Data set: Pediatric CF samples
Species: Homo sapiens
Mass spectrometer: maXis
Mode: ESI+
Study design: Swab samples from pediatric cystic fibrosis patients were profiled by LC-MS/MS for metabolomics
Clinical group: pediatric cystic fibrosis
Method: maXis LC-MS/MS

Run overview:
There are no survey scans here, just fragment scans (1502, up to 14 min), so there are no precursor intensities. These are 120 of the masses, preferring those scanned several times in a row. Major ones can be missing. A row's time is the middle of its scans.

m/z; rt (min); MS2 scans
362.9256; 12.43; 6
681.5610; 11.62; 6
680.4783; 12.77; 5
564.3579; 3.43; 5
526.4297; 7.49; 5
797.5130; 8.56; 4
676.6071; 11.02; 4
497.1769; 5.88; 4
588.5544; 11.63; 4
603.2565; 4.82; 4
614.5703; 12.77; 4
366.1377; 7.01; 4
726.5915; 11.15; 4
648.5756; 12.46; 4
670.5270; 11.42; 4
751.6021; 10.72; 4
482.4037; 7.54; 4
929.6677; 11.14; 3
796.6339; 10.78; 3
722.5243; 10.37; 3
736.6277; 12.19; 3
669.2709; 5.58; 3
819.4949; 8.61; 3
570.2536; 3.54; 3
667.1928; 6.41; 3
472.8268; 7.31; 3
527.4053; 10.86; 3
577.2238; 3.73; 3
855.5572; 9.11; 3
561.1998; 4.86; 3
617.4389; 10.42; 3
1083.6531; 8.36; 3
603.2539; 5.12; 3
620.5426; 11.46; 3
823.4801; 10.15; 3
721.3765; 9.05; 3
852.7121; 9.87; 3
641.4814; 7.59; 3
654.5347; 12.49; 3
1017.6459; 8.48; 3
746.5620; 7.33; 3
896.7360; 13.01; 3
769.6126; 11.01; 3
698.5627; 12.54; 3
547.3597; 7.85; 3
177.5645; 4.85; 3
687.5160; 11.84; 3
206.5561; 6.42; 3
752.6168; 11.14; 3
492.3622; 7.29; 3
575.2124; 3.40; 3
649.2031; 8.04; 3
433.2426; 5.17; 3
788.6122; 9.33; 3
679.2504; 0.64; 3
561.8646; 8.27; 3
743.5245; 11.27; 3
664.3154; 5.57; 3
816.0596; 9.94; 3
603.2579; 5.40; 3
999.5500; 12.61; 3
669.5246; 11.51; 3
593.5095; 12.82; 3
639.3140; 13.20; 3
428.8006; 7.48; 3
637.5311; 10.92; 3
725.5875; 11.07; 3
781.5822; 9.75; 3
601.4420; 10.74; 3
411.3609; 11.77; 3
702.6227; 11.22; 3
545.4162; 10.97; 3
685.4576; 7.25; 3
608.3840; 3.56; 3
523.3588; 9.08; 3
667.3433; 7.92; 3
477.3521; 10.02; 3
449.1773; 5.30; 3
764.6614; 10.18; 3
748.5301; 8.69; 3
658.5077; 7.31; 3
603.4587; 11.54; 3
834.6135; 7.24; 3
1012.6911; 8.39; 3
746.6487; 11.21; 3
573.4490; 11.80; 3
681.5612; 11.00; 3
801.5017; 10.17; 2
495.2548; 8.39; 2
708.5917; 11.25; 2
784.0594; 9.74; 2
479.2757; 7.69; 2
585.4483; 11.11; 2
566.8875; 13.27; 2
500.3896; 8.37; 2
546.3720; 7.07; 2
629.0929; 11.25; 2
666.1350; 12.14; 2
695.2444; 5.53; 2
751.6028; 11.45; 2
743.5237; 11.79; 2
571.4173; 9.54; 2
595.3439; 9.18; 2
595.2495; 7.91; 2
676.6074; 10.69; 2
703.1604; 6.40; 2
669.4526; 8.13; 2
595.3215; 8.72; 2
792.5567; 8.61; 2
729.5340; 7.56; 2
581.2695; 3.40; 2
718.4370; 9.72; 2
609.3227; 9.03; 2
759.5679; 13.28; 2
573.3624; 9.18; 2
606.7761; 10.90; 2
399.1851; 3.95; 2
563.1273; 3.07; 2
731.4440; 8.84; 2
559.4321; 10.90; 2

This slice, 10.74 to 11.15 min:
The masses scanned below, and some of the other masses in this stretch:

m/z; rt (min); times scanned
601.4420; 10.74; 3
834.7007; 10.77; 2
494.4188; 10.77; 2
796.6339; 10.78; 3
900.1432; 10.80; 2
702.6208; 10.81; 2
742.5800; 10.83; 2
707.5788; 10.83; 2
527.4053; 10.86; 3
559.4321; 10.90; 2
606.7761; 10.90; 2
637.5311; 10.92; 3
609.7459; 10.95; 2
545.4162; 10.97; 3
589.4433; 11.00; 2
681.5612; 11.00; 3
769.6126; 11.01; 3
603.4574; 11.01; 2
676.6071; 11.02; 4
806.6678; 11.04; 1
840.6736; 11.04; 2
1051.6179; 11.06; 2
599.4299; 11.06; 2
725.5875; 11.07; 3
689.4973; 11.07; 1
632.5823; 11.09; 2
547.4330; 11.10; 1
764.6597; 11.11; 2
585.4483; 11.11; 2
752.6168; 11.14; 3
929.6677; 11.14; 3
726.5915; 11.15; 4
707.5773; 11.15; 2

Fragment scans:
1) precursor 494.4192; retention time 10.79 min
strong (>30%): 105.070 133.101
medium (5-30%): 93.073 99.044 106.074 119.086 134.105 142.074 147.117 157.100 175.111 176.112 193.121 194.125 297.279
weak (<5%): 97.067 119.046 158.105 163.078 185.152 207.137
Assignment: Best ion formula, uncertain: C30H56NO4+. This ion alone may not settle the call.
Fragment ions: 99.044: C5H7O2+ | 105.070: C8H9+ | 119.086: C9H11+ | 133.101: C10H13+ | 147.117: C11H15+ | 157.100: C12H13+ | 175.111: C12H15O+ | 193.121: C12H17O2+ | 297.279: C19H37O2+ loss of C11H19NO2

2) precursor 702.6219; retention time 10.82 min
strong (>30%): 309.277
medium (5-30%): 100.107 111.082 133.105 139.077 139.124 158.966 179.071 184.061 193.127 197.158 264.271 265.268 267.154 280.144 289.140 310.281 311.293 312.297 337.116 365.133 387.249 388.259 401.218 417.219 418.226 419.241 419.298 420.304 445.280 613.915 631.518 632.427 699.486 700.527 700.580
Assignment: Best ion formula, uncertain: C41H84NO7+. This ion alone may not settle the call.
Fragment ions: 184.061: C8H10NO4+ | 309.277: C20H37O2+ | 311.293: C20H39O2+ | 419.298: C22H43O7+

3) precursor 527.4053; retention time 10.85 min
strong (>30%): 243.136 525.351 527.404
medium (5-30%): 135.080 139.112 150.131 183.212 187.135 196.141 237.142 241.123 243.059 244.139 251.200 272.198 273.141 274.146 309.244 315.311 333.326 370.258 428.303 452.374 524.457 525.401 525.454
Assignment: Best ion formula, uncertain: C32H56NaO4+. This ion alone may not settle the call.
Fragment ions: 135.080: C9H11O+ | 139.112: C9H15O+ | 243.136: C16H19O2+ | 251.200: C16H27O2+ | 527.404: C32H56NaO4+ precursor

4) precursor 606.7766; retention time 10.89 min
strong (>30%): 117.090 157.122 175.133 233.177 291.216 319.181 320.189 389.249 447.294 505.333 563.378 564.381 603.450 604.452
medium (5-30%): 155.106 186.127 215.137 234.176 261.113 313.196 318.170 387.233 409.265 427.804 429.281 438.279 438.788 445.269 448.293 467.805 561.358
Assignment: By mass alone: 157.122 C9H17O2+, 155.106 C9H15O2+. No confident formula. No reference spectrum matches.

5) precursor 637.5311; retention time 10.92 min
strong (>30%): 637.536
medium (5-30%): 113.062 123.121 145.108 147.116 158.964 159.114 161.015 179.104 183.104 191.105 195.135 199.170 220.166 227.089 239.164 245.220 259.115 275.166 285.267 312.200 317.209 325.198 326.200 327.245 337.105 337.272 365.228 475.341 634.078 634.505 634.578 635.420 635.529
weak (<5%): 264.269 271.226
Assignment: By mass alone: 147.116 C11H15+. No confident formula. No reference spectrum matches.

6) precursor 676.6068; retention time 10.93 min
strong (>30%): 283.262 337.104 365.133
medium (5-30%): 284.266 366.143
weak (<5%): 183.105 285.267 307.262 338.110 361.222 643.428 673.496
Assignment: Likely CCCCCCCCCCCCCCCC(=O)OCCOCCOCCOCCOCCOCCCCCCCCCCCCC or a close isomer (C39H78O7, [M+NH4]+).

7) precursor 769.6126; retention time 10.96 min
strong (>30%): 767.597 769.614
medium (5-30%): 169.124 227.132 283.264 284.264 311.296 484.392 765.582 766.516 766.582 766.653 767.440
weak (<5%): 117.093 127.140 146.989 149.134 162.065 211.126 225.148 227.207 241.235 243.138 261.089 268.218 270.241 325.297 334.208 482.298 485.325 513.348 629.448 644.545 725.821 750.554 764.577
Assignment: Best ion formula, uncertain: C43H86NaO9+. This ion alone may not settle the call.

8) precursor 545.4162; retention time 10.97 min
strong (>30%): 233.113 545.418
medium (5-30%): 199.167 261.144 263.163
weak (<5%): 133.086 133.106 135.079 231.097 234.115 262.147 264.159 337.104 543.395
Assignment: Best ion formula, uncertain: C32H58NaO5+. This scan alone may not settle the call.

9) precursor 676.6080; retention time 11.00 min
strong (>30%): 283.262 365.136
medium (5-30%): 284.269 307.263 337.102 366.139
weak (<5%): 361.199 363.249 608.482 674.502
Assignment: Likely CCCCCCCCCCCCCCCC(=O)OCCOCCOCCOCCOCCOCCCCCCCCCCCCC or a close isomer (C39H78O7, [M+NH4]+).
Fragment ions: 283.262: C18H35O2+ | 307.263: C20H35O2+

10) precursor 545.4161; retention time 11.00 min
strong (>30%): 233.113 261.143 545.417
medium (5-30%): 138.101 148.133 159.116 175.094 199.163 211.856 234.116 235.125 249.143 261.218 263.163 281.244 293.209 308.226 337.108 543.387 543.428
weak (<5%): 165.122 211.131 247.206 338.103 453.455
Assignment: Ion C32H58NaO5+, likely [M+Na]+ of C32H58O5; structure open. This scan alone may not settle the call.
Fragment ions: 159.116: C12H15+ | 211.131: C10H20NaO3+ | 233.113: C12H18NaO3+ | 247.206: C17H27O+ | 261.218: C16H30NaO+ | 263.163: C16H23O3+ | 281.244: C16H34NaO2+ | 545.417: C32H58NaO5+ precursor

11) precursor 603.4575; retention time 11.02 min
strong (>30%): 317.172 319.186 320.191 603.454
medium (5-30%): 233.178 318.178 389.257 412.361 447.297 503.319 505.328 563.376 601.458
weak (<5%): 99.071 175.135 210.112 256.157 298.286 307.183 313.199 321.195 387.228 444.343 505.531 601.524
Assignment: Best ion formula, uncertain: C35H64NaO6+.
Possible structures for C35H64O6 [M+Na]+ (probability): Giganin, CCCCCCCCCCCCCCC(O)C(O)CCC=CCCC(O)CCCCCC(O)CC1=CC(C)OC1=O, p=0.10 | Murisolin, CCCCCCCCCCCCC(O)C1CCC(C(O)CCCCCCCCCCC(O)CC2=CC(C)OC2=O)O1, p=0.05 | CCCCCCCCCCCCCCC(O)C1CC(O)C(CCCCCCCCCC(O)CC2=CC(C)OC2=O)O1, p=0.04 | Corossoline, CCCCCCCCCCCCC(O)C1CCC(C(O)CCCCC(O)CCCCCCCC2=CC(C)OC2=O)O1, p=0.04 | Longifolicin, CCCCCCCCCCCCCCC(O)C1CCC(C(O)CCC(O)CCCCCCCC2=CC(C)OC2=O)O1, p=0.03 | none of these, p=0.74
Fragment ions: 317.172: C17H26NaO4+ | 319.186: C17H28NaO4+ | 603.454: C35H64NaO6+ precursor

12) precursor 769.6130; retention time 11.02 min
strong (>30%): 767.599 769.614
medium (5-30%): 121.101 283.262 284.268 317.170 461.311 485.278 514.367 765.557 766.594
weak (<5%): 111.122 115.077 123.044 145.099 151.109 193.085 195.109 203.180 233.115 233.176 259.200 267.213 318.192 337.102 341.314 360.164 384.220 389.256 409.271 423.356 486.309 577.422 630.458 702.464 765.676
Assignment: Best ion formula, uncertain: C43H86NaO9+. This ion alone may not settle the call.

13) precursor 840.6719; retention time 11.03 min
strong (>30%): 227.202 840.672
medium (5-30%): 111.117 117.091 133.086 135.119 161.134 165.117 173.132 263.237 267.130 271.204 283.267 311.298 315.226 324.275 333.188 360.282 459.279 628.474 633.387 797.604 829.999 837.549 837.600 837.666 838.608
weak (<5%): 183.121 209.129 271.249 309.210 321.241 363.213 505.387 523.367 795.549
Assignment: By mass alone: 173.132 C13H17+, 133.086 C6H13O3+, 117.091 C6H13O2+, 111.117 C8H15+. No confident formula. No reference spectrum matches.

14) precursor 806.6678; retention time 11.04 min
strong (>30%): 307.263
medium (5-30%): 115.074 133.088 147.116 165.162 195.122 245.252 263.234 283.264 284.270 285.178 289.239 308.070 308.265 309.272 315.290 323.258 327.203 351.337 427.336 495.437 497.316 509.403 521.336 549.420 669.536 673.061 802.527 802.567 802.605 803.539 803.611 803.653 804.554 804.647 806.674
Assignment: By mass alone: 147.116 C11H15+. No confident formula. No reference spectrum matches.

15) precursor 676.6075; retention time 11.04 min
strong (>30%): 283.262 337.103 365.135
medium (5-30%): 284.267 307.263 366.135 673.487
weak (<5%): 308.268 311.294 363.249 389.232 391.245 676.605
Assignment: Likely CCCCCCCCCCCCCCCC(=O)OCCOCCOCCOCCOCCOCCCCCCCCCCCCC or a close isomer (C39H78O7, [M+NH4]+).

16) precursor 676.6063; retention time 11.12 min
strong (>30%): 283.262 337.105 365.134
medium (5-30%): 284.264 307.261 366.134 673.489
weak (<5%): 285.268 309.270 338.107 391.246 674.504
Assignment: Likely CCCCCCCCCCCCCCCC(=O)OCCOCCOCCOCCOCCOCCCCCCCCCCCCC or a close isomer (C39H78O7, [M+NH4]+).

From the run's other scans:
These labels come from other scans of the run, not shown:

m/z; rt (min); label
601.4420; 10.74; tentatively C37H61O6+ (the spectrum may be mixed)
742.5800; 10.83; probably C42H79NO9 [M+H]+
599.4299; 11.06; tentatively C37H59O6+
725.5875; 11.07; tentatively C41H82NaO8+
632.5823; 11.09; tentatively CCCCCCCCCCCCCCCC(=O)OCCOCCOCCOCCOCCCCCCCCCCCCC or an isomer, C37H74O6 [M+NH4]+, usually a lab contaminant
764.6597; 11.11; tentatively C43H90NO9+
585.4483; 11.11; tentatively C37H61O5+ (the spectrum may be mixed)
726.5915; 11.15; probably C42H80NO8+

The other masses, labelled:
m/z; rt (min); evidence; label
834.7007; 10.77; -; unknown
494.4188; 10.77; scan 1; tentatively C30H56NO4+
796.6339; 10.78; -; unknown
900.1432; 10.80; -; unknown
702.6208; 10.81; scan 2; tentatively C41H84NO7+
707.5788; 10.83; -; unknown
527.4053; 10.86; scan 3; tentatively C32H56NaO4+
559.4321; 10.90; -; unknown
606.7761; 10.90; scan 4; unknown
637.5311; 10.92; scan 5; unknown
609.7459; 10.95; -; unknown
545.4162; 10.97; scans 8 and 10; probably C32H58O5 [M+Na]+
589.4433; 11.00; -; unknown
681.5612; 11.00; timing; probably [M+Na]+ of the molecule that gives 676.6071 (C39H78O7), usually a lab contaminant
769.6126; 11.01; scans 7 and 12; tentatively C43H86NaO9+
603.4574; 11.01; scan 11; tentatively C35H64NaO6+
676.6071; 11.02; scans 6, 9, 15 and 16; likely CCCCCCCCCCCCCCCC(=O)OCCOCCOCCOCCOCCOCCCCCCCCCCCCC or an isomer, C39H78O7 [M+NH4]+, usually a lab contaminant
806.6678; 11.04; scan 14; unknown
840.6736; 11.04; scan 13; unknown
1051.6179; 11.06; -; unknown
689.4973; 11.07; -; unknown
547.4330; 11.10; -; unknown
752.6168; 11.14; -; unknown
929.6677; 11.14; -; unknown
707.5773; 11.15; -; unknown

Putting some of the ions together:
- At 11.02 min, 2 masses probably come from one molecule, likely CCCCCCCCCCCCCCCC(=O)OCCOCCOCCOCCOCCOCCCCCCCCCCCCC or an isomer (C39H78O7), usually a lab contaminant: 676.6071 [M+NH4]+ and 681.5612 [M+Na]+.